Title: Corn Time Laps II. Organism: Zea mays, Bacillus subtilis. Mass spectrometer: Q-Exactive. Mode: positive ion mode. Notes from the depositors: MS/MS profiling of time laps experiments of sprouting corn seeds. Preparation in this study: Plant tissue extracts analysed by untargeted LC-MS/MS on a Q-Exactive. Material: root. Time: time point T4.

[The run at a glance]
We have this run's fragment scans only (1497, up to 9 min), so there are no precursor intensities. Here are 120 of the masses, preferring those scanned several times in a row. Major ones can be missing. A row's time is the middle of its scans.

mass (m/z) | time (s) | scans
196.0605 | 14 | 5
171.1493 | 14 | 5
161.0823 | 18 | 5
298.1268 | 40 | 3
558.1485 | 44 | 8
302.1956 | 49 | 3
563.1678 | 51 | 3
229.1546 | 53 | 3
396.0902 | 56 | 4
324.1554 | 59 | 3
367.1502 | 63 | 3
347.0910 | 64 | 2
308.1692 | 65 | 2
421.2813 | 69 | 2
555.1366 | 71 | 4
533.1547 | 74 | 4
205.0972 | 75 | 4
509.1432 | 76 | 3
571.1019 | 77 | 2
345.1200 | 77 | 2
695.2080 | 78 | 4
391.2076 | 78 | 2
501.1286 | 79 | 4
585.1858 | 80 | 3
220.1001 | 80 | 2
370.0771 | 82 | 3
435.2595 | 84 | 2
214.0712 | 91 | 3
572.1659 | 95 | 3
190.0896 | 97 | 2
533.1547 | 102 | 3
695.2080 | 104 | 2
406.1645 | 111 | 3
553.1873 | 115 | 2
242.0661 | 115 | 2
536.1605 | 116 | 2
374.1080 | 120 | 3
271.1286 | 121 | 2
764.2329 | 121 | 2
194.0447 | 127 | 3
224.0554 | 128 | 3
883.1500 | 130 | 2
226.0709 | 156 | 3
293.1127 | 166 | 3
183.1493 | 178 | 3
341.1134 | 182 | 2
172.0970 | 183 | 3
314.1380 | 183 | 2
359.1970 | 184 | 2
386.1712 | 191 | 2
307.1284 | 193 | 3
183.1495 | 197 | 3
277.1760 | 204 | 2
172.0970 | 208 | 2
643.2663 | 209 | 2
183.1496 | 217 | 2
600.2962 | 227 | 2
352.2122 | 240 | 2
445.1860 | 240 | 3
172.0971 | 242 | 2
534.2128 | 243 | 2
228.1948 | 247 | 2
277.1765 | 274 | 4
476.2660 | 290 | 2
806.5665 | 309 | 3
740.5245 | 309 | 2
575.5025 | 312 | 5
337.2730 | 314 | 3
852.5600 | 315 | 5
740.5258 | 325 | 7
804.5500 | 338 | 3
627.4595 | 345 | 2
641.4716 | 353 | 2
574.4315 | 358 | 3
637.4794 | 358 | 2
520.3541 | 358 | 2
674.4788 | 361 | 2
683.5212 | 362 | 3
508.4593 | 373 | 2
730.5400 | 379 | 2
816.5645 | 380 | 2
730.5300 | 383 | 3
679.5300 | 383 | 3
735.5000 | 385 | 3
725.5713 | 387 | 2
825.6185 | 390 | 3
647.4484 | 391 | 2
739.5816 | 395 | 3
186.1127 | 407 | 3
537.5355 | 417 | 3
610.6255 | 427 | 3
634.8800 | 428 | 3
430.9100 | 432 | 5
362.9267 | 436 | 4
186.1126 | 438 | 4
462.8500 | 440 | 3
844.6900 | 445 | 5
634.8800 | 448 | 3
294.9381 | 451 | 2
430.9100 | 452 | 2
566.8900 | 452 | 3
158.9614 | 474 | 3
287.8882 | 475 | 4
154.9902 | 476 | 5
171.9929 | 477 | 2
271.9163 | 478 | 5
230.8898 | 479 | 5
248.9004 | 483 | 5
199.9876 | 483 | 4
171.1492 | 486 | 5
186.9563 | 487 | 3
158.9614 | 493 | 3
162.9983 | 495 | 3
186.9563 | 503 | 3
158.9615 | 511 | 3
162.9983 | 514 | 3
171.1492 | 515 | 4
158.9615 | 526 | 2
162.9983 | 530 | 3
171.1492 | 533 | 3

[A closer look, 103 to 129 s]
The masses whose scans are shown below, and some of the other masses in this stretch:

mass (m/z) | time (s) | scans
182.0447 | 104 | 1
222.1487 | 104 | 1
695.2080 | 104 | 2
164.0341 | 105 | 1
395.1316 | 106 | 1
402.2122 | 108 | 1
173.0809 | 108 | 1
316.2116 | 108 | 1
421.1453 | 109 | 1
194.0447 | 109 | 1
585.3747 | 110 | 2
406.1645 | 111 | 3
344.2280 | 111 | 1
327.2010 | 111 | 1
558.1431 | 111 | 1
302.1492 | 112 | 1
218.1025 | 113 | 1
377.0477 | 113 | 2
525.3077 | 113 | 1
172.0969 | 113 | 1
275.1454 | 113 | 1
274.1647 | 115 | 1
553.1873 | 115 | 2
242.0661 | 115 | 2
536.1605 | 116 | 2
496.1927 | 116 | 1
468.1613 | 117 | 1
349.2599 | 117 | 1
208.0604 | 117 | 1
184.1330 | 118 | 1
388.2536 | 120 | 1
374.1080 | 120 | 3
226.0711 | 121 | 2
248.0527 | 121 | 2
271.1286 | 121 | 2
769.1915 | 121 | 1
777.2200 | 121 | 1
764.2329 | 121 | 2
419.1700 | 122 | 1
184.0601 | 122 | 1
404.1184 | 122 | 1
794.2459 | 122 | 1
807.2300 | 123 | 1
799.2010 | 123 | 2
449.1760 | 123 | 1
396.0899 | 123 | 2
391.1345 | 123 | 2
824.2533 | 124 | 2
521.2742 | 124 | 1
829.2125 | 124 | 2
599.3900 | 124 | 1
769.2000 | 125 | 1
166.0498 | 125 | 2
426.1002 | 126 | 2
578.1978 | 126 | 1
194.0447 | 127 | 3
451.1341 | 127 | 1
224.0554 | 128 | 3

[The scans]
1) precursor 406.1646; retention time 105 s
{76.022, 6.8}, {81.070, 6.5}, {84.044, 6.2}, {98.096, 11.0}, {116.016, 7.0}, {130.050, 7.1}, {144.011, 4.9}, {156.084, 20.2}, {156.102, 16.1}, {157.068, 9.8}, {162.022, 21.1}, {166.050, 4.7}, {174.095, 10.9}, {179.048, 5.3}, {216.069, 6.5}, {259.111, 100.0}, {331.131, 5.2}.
C16H28N3O7S+; most likely C16H27N3O7S as [M+H]+. No structure assigned. Likely class: Carboxylic acids and derivatives.
Fragment ions: 76.022: C2H6NS+; 81.070: C6H9+; 84.044: C4H6NO+; 98.096: C6H12N+; 116.016: C4H6NOS+; 130.050: C5H8NO3+; 144.011: C5H6NO2S+; 156.084: C8H14NS+; 156.102: C8H14NO2+; 157.068: C8H13OS+; 162.022: C5H8NO3S+; 166.050: C8H8NO3+; 174.095: C8H16NOS+; 216.069: C9H14NO3S+ (loss of C7H14N2O4); 259.111: C11H19N2O3S+ (loss of C5H9NO4); 331.131: C14H23N2O5S+ (loss of C2H5NO2)
Candidates for C16H27N3O7S [M+H]+, with the chance of each: CCCC(CC=O)SCC(NC(=O)CCC(N)C(=O)O)C(=O)NCC(=O)O (37%); not listed (63%)

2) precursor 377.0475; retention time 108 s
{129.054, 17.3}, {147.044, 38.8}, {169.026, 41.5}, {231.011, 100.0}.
Tentatively O=C(O)CC(O)(C(=O)O)C(OC(=O)C=Cc1ccc(O)cc1)C(=O)O (C15H14O10, [M+Na]+).
Fragment ions: 129.054: C6H9O3+; 147.044: C9H7O2+; 169.026: C9H6NaO2+; 231.011: C6H8NaO8+ (loss of C9H6O2)
Candidates for C15H14O10 [M+Na]+, with the chance of each: O=C(O)CC(O)(C(=O)O)C(OC(=O)C=Cc1ccc(O)cc1)C(=O)O (59%); not listed (41%)

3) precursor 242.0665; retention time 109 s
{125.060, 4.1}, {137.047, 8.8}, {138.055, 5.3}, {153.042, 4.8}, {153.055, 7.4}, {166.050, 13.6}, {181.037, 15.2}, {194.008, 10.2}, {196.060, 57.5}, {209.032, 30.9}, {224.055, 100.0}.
Tentative composition C10H12NO6+.
Fragment ions: 125.060: C7H9O2+ (loss of C3H3NO4); 138.055: C7H8NO2+ (loss of C3H4O4); 153.055: C8H9O3+ (loss of C2H3NO3); 166.050: C8H8NO3+ (loss of C2H4O3); 181.037: C8H7NO4+•; 196.060: C9H10NO4+ (loss of CH2O2); 209.032: C9H7NO5+•; 224.055: C10H10NO5+ (loss of H2O)

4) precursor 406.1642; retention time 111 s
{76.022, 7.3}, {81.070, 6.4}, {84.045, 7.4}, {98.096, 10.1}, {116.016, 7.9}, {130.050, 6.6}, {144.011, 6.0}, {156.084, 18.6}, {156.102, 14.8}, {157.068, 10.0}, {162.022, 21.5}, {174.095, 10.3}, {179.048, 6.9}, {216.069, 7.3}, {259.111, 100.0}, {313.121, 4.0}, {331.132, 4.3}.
C16H28N3O7S+; most likely C16H27N3O7S as [M+H]+. No structure assigned. Likely class: Carboxylic acids and derivatives.
Fragment ions: 76.022: C2H6NS+; 81.070: C6H9+; 84.045: C4H6NO+; 98.096: C6H12N+; 116.016: C4H6NOS+; 130.050: C5H8NO3+; 144.011: C5H6NO2S+; 156.084: C8H14NS+; 156.102: C8H14NO2+; 157.068: C8H13OS+; 162.022: C5H8NO3S+; 174.095: C8H16NOS+; 216.069: C9H14NO3S+ (loss of C7H14N2O4); 259.111: C11H19N2O3S+ (loss of C5H9NO4); 313.121: C14H21N2O4S+ (loss of C2H7NO3); 331.132: C14H23N2O5S+ (loss of C2H5NO2)
Candidates for C16H27N3O7S [M+H]+, with the chance of each: CCCC(CC=O)SCC(NC(=O)CCC(N)C(=O)O)C(=O)NCC(=O)O (37%); not listed (63%)

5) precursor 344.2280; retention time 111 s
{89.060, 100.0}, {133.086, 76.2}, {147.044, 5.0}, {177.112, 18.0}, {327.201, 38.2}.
[M+NH4]+ of C14H30O8: heptaethylene glycol, OCCOCCOCCOCCOCCOCCOCCO. Likely class: Organooxygen compounds.
Fragment ions: 89.060: C4H9O2+ (piece *CCOCCO); 133.086: C6H13O3+ (piece *CCOCCOCCO); 147.044: C9H7O2+; 177.112: C8H17O4+ (piece *CCOCCOCCOCCO); 327.201: C14H31O8+ (loss of NH3)
Candidates for C14H30O8 [M+NH4]+, with the chance of each: heptaethylene glycol, OCCOCCOCCOCCOCCOCCOCCO (96%); not listed (4%)

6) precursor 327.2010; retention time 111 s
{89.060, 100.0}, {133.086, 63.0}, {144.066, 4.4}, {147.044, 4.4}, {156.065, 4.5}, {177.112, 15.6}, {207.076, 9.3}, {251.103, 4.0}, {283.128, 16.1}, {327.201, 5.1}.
Elutes with scan 5, and together they fit one molecule, C14H30O8, as [M+NH4]+ there and [M+H]+ here. [M+H]+ of C14H30O8: heptaethylene glycol, OCCOCCOCCOCCOCCOCCOCCO.
Fragment ions: 89.060: C4H9O2+ (piece *CCOCCO); 133.086: C6H13O3+ (piece *CCOCCOCCO); 147.044: C9H7O2+; 177.112: C8H17O4+ (piece *CCOCCOCCOCCO); 327.201: C14H31O8+ (precursor)
Candidates for C14H30O8 [M+H]+, with the chance of each: heptaethylene glycol, OCCOCCOCCOCCOCCOCCOCCO (95%); not listed (5%)

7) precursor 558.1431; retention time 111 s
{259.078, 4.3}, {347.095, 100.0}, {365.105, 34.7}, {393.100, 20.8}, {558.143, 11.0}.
C21H29NNaO15+; most likely C21H29NO15 as [M+Na]+. No structure assigned.
Fragment ions: 259.078: C9H16NaO7+; 347.095: C12H20NaO10+; 365.105: C12H22NaO11+ (loss of C9H7NO4); 393.100: C13H22NaO12+ (loss of C8H7NO3); 558.143: C21H29NNaO15+ (precursor)
Candidates for C21H29NO15 [M+Na]+, with the chance of each: COc1ccc2c(c1)OC(OC1OC(COC3OC(CO)C(O)C(O)C3O)C(O)C(O)C1O)C(=O)N2O (in silico) (7%); COc1ccc2c(c1)OC(OC1OC(CO)C(OC3OC(CO)C(O)C(O)C3O)C(O)C1O)C(=O)N2O (in silico) (5%); not listed (88%)

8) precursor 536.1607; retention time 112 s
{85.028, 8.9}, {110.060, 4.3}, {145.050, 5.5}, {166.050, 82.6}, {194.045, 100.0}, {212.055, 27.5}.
Appears at about the same time as scan 7, and together they fit one molecule, C21H29NO15, as [M+Na]+ there and [M+H]+ here. The ion is then C21H30NO15+.
Fragment ions: 85.028: C4H5O2+; 110.060: C6H8NO+; 145.050: C6H9O4+; 166.050: C8H8NO3+; 194.045: C9H8NO4+; 212.055: C9H10NO5+

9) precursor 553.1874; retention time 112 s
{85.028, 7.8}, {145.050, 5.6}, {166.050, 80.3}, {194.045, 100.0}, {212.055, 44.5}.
Elutes with scan 7, and together they fit one molecule, C21H29NO15, as [M+Na]+ there and [M+NH4]+ here. Tentatively DIBOA dihexose, COc1ccc2c(c1)OC(OC1OC(CO)C(O)C(OC3OC(CO)C(O)C(O)C3O)C1O)C(=O)N2O or a related isomer (C21H29NO15, [M+NH4]+). Likely class: Benzoxazines.
Fragment ions: 85.028: C4H5O2+; 145.050: C6H9O4+; 166.050: C8H8NO3+; 194.045: C9H8NO4+; 212.055: C9H10NO5+
Candidates for C21H29NO15 [M+NH4]+, with the chance of each: DIBOA dihexose, COc1ccc2c(c1)OC(OC1OC(CO)C(O)C(OC3OC(CO)C(O)C(O)C3O)C1O)C(=O)N2O (26%); COc1ccc2c(c1)OC(OC1OC(CO)C(O)C(O)C1O)C(=O)N2OC1OC(CO)C(O)C(O)C1O (13%); COc1ccc2c(c1)OC(OC1OC(COC3OC(CO)C(O)C(O)C3O)C(O)C(O)C1O)C(=O)N2O (in silico) (5%); COc1ccc2c(c1)OC(OC1OC(CO)C(OC3OC(CO)C(O)C(O)C3O)C(O)C1O)C(=O)N2O (in silico) (3%); DIMBOA + O-Hex-Hex, COc1ccc2c(c1)OC(OC1OC(CO)C(O)C(O)C1OC1OC(CO)C(O)C(O)C1O)C(=O)N2O (in silico) (3%); not listed (50%)

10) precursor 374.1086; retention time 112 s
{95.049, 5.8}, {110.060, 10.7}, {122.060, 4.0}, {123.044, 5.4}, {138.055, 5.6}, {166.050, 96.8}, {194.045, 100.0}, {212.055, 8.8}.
Level 3: C15H19NO10 | [M+H]+ | DIMBOA + O-Hex or isomer | COc1ccc2c(c1)OC(OC1OC(CO)C(O)C(O)C1O)C(=O)N2O.
Fragment ions: 95.049: C6H7O+; 110.060: C6H8NO+; 122.060: C7H8NO+; 138.055: C7H8NO2+; 166.050: C8H8NO3+; 194.045: C9H8NO4+ (loss of C6H12O6); 212.055: C9H10NO5+ (loss of C6H10O5)

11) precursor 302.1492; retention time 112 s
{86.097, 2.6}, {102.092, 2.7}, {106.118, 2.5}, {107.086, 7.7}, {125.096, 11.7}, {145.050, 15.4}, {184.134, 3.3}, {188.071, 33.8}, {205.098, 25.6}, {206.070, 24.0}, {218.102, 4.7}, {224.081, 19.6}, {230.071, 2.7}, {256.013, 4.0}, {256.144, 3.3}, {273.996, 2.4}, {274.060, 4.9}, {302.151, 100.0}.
Tentative composition C16H20N3O3+. Possibly formed in the source.
Fragment ions: 86.097: C5H12N+; 102.092: C5H12NO+; 107.086: C8H11+ (loss of C8H9N3O3); 125.096: C8H13O+ (loss of C8H7N3O2); 188.071: C11H10NO2+ (loss of C5H10N2O); 205.098: C11H13N2O2+ (loss of C5H7NO); 206.070: C10H10N2O3+•; 224.081: C13H10N3O+; 256.144: C15H18N3O+ (loss of CH2O2); 302.151: C16H20N3O3+ (precursor)

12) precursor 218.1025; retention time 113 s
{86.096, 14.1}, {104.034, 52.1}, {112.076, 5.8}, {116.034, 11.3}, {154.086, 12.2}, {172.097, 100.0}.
C9H16NO5+; most likely C9H15NO5 as [M+H]+. No structure assigned. Likely class: Carboxylic acids and derivatives.
Fragment ions: 86.096: C5H12N+ (loss of C4H4O5); 104.034: C3H6NO3+ (loss of C6H10O2); 112.076: C6H10NO+ (loss of C3H6O4); 116.034: C4H6NO3+ (loss of C5H10O2); 154.086: C8H12NO2+ (loss of CH2O2 + H2O); 172.097: C8H14NO3+ (loss of CH2O2)
Candidates for C9H15NO5 [M+H]+, with the chance of each: 2-[(2-carboxyacetyl)amino]-3-methylpentanoic acid, CCC(C)C(NC(=O)CC(=O)O)C(=O)O (in silico) (12%); 2-[(2-carboxyacetyl)amino]-4-methylpentanoic acid, CC(C)CC(NC(=O)CC(=O)O)C(=O)O (in silico) (3%); not listed (85%)

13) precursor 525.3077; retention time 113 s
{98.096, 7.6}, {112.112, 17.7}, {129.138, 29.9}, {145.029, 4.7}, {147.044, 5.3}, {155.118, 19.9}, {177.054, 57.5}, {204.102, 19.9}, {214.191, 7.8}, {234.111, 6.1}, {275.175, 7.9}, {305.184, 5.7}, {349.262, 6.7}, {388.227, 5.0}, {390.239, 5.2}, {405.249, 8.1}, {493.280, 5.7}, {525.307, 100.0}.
C29H41N4O5+; most likely C29H40N4O5 as [M+H]+. No structure assigned.
Fragment ions: 98.096: C6H12N+; 112.112: C7H14N+; 129.138: C7H17N2+; 145.029: C9H5O2+; 147.044: C9H7O2+; 155.118: C8H15N2O+; 177.054: C10H9O3+; 204.102: C12H14NO2+; 214.191: C11H24N3O+; 275.175: C16H23N2O2+; 305.184: C17H25N2O3+; 349.262: C24H33N2+ (loss of C5H8N2O5); 388.227: C26H30NO2+ (loss of C3H11N3O3); 390.239: C21H32N3O4+ (loss of C8H9NO); 405.249: C21H33N4O4+ (loss of C8H8O); 493.280: C28H37N4O4+ (loss of CH4O); 525.307: C29H41N4O5+ (precursor)
Candidates for C29H40N4O5 [M+H]+, with the chance of each: COc1cc(C=CC(=O)N(CCCNCCCCNCCCN)C(=O)C=Cc2ccc(O)cc2)ccc1O (16%); COc1cc(C=CC(=O)N2CCCCNCCCNC(c3ccc(O)cc3)CC(=O)NCCC2)ccc1O (in silico) (9%); not listed (75%)

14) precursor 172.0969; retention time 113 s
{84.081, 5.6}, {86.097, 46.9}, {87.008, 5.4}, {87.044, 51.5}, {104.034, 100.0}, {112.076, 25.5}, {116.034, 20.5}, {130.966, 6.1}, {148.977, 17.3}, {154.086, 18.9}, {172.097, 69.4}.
Ion formula C8H14NO3+; adduct and structure open. Possibly formed in the source.
Fragment ions: 84.081: C5H10N+ (loss of C3H4O3); 86.097: C5H12N+ (loss of C3H2O3); 87.008: C3H3O3+ (loss of C5H11N); 87.044: C4H7O2+ (loss of C4H7NO); 104.034: C3H6NO3+ (loss of C5H8); 112.076: C6H10NO+ (loss of C2H4O2); 116.034: C4H6NO3+ (loss of C4H8); 154.086: C8H12NO2+ (loss of H2O); 172.097: C8H14NO3+ (precursor)

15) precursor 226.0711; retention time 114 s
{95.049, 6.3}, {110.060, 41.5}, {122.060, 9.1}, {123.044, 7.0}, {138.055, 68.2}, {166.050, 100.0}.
Ion formula C10H12NO5+; adduct and structure open.
Fragment ions: 95.049: C6H7O+ (loss of C4H5NO4); 110.060: C6H8NO+ (loss of C4H4O4); 122.060: C7H8NO+ (loss of C3H4O4); 123.044: C7H7O2+ (loss of C3H5NO3); 138.055: C7H8NO2+ (loss of C3H4O3); 166.050: C8H8NO3+ (loss of C2H4O2)

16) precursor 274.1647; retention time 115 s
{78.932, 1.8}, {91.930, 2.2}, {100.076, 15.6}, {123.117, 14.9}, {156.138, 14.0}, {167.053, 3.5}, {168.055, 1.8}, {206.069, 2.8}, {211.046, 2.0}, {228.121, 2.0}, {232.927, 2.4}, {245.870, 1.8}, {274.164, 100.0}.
Fragments with one fitting formula: 123.117 C9H15+. Ranked ion formulas (unconfirmed): C13H24NO5+, score 0.26. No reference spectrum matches.

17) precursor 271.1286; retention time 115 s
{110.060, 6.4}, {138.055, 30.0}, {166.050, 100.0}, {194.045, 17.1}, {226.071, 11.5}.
Tentative composition C12H19N2O5+.
Fragment ions: 110.060: C6H8NO+ (loss of C6H11NO4); 138.055: C7H8NO2+ (loss of C5H11NO3); 166.050: C8H8NO3+ (loss of C4H11NO2); 194.045: C9H8NO4+; 226.071: C10H12NO5+ (loss of C2H7N)
Candidates for C12H15NO5 [M+NH4]+, with the chance of each: CCOC1Oc2cc(OC)ccc2N(OC)C1=O (in silico) (11%); not listed (89%)

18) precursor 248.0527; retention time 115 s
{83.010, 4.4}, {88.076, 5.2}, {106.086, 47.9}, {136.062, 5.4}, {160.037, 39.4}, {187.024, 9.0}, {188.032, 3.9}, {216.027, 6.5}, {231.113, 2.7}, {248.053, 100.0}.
Ion formula C10H11NNaO5+; adduct and structure open. This ion alone may not settle the call.

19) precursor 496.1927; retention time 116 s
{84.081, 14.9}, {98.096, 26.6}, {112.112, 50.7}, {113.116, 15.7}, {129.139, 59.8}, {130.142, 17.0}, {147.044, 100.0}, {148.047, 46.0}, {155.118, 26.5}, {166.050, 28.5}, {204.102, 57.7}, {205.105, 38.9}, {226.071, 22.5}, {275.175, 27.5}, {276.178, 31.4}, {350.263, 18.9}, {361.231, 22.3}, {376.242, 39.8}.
Fragments with one fitting formula: 129.139 C7H17N2+, 112.112 C7H14N+, 98.096 C6H12N+, 84.081 C5H10N+. Formula: undetermined. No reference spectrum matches.

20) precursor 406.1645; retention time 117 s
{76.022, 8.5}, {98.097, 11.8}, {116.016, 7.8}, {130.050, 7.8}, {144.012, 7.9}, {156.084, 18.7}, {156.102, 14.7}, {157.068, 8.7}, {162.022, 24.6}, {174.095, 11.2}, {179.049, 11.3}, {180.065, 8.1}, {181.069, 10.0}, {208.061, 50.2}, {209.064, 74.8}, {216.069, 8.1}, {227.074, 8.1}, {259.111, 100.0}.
Tentative composition C16H28N3O7S+.
Fragment ions: 76.022: C2H6NS+; 98.097: C6H12N+; 116.016: C4H6NOS+; 130.050: C5H8NO3+; 144.012: C5H6NO2S+; 156.084: C8H14NS+; 156.102: C8H14NO2+; 157.068: C8H13OS+; 162.022: C5H8NO3S+; 174.095: C8H16NOS+; 180.065: C9H10NO3+; 208.061: C10H10NO4+; 209.064: C11H13O2S+ (loss of C5H15N3O5); 216.069: C9H14NO3S+ (loss of C7H14N2O4); 227.074: C11H15O3S+ (loss of C5H13N3O4); 259.111: C11H19N2O3S+ (loss of C5H9NO4)
Candidates for C16H27N3O7S [M+H]+, with the chance of each: CCCC(CC=O)SCC(NC(=O)CCC(N)C(=O)O)C(=O)NCC(=O)O (26%); not listed (74%)

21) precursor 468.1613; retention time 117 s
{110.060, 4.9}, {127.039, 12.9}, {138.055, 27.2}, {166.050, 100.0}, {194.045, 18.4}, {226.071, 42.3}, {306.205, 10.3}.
Tentatively HDMBOA, COc1ccc2c(c1)OC(O)C(=O)N2OC (C10H11NO5, [2M+NH4]+). This ion alone may not settle the call.
Fragment ions: 110.060: C6H8NO+; 127.039: C6H7O3+; 138.055: C7H8NO2+; 166.050: C8H8NO3+; 194.045: C9H8NO4+; 226.071: C10H12NO5+

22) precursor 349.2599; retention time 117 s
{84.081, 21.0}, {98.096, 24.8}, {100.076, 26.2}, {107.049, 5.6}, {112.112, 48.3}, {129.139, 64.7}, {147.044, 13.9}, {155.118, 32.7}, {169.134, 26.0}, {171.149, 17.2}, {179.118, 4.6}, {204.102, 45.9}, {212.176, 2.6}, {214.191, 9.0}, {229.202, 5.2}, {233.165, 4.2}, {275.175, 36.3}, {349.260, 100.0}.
Tentative composition C19H33N4O2+.
Fragment ions: 84.081: C5H10N+; 98.096: C6H12N+; 100.076: C5H10NO+; 107.049: C7H7O+; 112.112: C7H14N+; 129.139: C7H17N2+; 147.044: C9H7O2+; 155.118: C8H15N2O+ (loss of C11H18N2O); 169.134: C9H17N2O+ (loss of C10H16N2O); 171.149: C9H19N2O+ (loss of C10H14N2O); 179.118: C10H15N2O+ (loss of C9H18N2O); 204.102: C12H14NO2+ (loss of C7H19N3); 212.176: C11H22N3O+ (loss of C8H11NO); 214.191: C11H24N3O+ (loss of C8H9NO); 229.202: C11H25N4O+ (loss of C8H8O); 233.165: C14H21N2O+ (loss of C5H12N2O); 275.175: C16H23N2O2+ (loss of C3H10N2); 349.260: C19H33N4O2+ (precursor)
Candidates for C19H32N4O2 [M+H]+, with the chance of each: 8-(4-hydroxyphenyl)-1,5,9,13-tetrazacycloheptadecan-6-one, OC1=NCCCNCCCCNCCCNC(c2ccc(O)cc2)C1 (in silico) (9%); 8-(3-hydroxyphenyl)-1,5,9,13-tetrazacycloheptadecan-6-one, O=C1CC(c2cccc(O)c2)NCCCNCCCCNCCCN1 (4%); NCCCNCCCCNCCCNC(=O)C=Cc1ccc(O)cc1 (in silico) (3%); not listed (84%)

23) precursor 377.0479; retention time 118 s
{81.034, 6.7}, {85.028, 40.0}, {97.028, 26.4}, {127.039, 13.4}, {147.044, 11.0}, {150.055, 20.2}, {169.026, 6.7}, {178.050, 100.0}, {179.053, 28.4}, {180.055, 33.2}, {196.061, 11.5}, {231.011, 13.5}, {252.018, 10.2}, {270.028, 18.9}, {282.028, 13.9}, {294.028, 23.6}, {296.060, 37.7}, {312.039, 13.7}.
C15H14NaO10+; most likely C15H14O10 as [M+Na]+. No structure assigned. Some main peaks are unassigned, so the spectrum may be mixed.

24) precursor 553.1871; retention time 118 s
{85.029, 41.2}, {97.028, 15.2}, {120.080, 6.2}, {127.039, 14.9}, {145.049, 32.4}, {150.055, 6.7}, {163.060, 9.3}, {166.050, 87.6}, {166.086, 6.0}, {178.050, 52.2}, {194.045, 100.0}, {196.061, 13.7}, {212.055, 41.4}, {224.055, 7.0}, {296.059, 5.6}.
Comes out with scan 7, and the two masses fit one molecule, C21H29NO15, as [M+Na]+ there and [M+NH4]+ here. Tentatively DIBOA dihexose, COc1ccc2c(c1)OC(OC1OC(CO)C(O)C(OC3OC(CO)C(O)C(O)C3O)C1O)C(=O)N2O or a related isomer (C21H29NO15, [M+NH4]+). Likely class: Benzoxazines.
Fragment ions: 85.029: C4H5O2+; 97.028: C5H5O2+; 120.080: C8H10N+; 127.039: C6H7O3+; 145.049: C6H9O4+; 150.055: C8H8NO2+; 163.060: C6H11O5+; 166.050: C8H8NO3+; 166.086: C9H12NO2+; 178.050: C9H8NO3+; 194.045: C9H8NO4+; 196.061: C9H10NO4+; 212.055: C9H10NO5+; 224.055: C10H10NO5+
Candidates for C21H29NO15 [M+NH4]+, with the chance of each: DIBOA dihexose, COc1ccc2c(c1)OC(OC1OC(CO)C(O)C(OC3OC(CO)C(O)C(O)C3O)C1O)C(=O)N2O (26%); COc1ccc2c(c1)OC(OC1OC(CO)C(O)C(O)C1O)C(=O)N2OC1OC(CO)C(O)C(O)C1O (13%); COc1ccc2c(c1)OC(OC1OC(COC3OC(CO)C(O)C(O)C3O)C(O)C(O)C1O)C(=O)N2O (in silico) (5%); COc1ccc2c(c1)OC(OC1OC(CO)C(OC3OC(CO)C(O)C(O)C3O)C(O)C1O)C(=O)N2O (in silico) (3%); DIMBOA + O-Hex-Hex, COc1ccc2c(c1)OC(OC1OC(CO)C(O)C(O)C1OC1OC(CO)C(O)C(O)C1O)C(=O)N2O (in silico) (3%); not listed (50%)

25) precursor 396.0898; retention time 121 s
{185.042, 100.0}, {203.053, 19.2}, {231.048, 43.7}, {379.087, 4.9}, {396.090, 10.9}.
Comes out with scan 10, and together they fit one molecule, C15H19NO10, as [M+H]+ there and [M+Na]+ here. Likely DIMBOA + O-Hex, COc1ccc2c(c1)OC(OC1OC(CO)C(O)C(O)C1O)C(=O)N2O or a close isomer (C15H19NO10, [M+Na]+).
Fragment ions: 185.042: C6H10NaO5+; 203.053: C6H12NaO6+ (loss of C9H7NO4); 231.048: C7H12NaO7+ (loss of C8H7NO3); 396.090: C15H19NNaO10+ (precursor)

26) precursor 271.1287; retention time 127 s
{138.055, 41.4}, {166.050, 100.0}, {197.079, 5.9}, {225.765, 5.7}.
C12H19N2O5+; most likely C12H18N2O5 as [M+H]+. No structure assigned.
Fragment ions: 138.055: C7H8NO2+ (loss of C5H11NO3); 166.050: C8H8NO3+ (loss of C4H11NO2)
Candidates for C12H18N2O5 [M+H]+, with the chance of each: COc1ccc(CN(CCO)CCO)cc1[N+](=O)[O-] (12%); not listed (88%)

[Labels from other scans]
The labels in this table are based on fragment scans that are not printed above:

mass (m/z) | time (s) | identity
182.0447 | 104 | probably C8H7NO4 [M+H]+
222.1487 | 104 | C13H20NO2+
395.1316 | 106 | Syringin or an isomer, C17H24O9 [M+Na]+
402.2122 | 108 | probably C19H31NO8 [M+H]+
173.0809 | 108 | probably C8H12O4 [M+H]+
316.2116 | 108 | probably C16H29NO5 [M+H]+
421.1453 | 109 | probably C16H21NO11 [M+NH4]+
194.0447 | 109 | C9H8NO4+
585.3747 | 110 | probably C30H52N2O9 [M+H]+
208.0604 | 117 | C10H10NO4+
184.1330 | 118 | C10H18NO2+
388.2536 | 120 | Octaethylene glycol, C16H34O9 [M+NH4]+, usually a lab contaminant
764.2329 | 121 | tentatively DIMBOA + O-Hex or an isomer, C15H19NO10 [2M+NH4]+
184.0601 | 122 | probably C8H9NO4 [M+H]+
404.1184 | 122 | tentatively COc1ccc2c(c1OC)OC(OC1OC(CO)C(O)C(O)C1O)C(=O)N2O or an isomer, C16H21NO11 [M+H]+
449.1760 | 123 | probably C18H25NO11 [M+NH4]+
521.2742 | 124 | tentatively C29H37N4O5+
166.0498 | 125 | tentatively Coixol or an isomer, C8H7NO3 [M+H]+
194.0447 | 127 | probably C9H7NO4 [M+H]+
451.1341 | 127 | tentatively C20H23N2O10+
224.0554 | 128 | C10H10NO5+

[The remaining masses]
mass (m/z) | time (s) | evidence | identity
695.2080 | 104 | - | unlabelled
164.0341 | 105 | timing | probably [M+H-H2O]+ of the molecule that gives 182.0447 (C8H7NO4)
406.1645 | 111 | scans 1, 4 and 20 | probably C16H27N3O7S [M+H]+
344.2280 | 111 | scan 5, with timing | probably [M+NH4]+ of the molecule that gives 327.2010 (heptaethylene glycol), usually a lab contaminant
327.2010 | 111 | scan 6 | heptaethylene glycol, C14H30O8 [M+H]+, usually a lab contaminant
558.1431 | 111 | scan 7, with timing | probably [M+Na]+ of the molecule that gives 553.1873 (tentatively DIBOA dihexose or an isomer)
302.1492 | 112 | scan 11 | tentatively C16H20N3O3+
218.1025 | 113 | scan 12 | probably C9H15NO5 [M+H]+
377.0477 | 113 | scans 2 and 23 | tentatively O=C(O)CC(O)(C(=O)O)C(OC(=O)C=Cc1ccc(O)cc1)C(=O)O, C15H14O10 [M+Na]+
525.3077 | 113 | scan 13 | probably C29H40N4O5 [M+H]+
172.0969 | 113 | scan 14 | C8H14NO3+
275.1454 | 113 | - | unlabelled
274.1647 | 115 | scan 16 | unlabelled
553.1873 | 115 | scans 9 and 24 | tentatively DIBOA dihexose or an isomer, C21H29NO15 [M+NH4]+
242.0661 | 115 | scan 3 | tentatively C10H12NO6+
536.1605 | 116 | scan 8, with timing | probably [M+H]+ of the molecule that gives 553.1873 (tentatively DIBOA dihexose or an isomer)
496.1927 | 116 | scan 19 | unlabelled
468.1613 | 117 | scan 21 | tentatively HDMBOA, C10H11NO5 [2M+NH4]+
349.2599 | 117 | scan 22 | tentatively C19H33N4O2+
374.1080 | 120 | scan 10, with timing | probably [M+H]+ of the molecule that gives 396.0899 (likely DIMBOA + O-Hex or an isomer)
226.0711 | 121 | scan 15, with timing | probably [M+H]+ of the molecule that gives 468.1613 (tentatively HDMBOA)
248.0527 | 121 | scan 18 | probably C10H11NNaO5+
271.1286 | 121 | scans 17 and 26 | probably C12H18N2O5 [M+H]+
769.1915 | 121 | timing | probably [2M+Na]+ of the molecule that gives 396.0899 (likely DIMBOA + O-Hex or an isomer)
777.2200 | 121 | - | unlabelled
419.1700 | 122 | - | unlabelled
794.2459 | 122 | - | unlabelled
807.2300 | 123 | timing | probably [2M+H]+ of the molecule that gives 404.1184 (C16H21NO11)
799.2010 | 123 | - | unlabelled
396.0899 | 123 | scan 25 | likely DIMBOA + O-Hex or an isomer, C15H19NO10 [M+Na]+
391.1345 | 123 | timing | probably [M+NH4]+ of the molecule that gives 396.0899 (likely DIMBOA + O-Hex or an isomer)
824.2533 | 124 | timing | probably [2M+NH4]+ of the molecule that gives 404.1184 (C16H21NO11)
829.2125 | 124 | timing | probably [2M+Na]+ of the molecule that gives 404.1184 (C16H21NO11)
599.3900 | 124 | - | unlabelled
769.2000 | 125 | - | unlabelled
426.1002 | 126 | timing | probably [M+Na]+ of the molecule that gives 404.1184 (C16H21NO11)
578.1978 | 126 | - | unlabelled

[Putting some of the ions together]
- At 104 s, 2 masses probably come from one molecule, C8H7NO4: 182.0447 [M+H]+ and 164.0341 [M+H-H2O]+.
- At 111 s, 2 masses probably come from one molecule, heptaethylene glycol (C14H30O8), usually a lab contaminant: 327.2010 [M+H]+ and 344.2280 [M+NH4]+.
- At 115 s, 3 masses probably come from one molecule, tentatively DIBOA dihexose or an isomer (C21H29NO15): 553.1873 [M+NH4]+, 536.1605 [M+H]+ and 558.1431 [M+Na]+.
- At 117 s, 2 masses probably come from one molecule, tentatively HDMBOA (C10H11NO5): 468.1613 [2M+NH4]+ and 226.0711 [M+H]+.
- At 122 s, 5 masses probably come from one molecule, tentatively COc1ccc2c(c1OC)OC(OC1OC(CO)C(O)C(O)C1O)C(=O)N2O or an isomer (C16H21NO11): 404.1184 [M+H]+, 426.1002 [M+Na]+, 807.2300 [2M+H]+, 829.2125 [2M+Na]+ and 824.2533 [2M+NH4]+.
- At 123 s, 4 masses probably come from one molecule, likely DIMBOA + O-Hex or an isomer (C15H19NO10): 396.0899 [M+Na]+, 374.1080 [M+H]+, 391.1345 [M+NH4]+ and 769.1915 [2M+Na]+.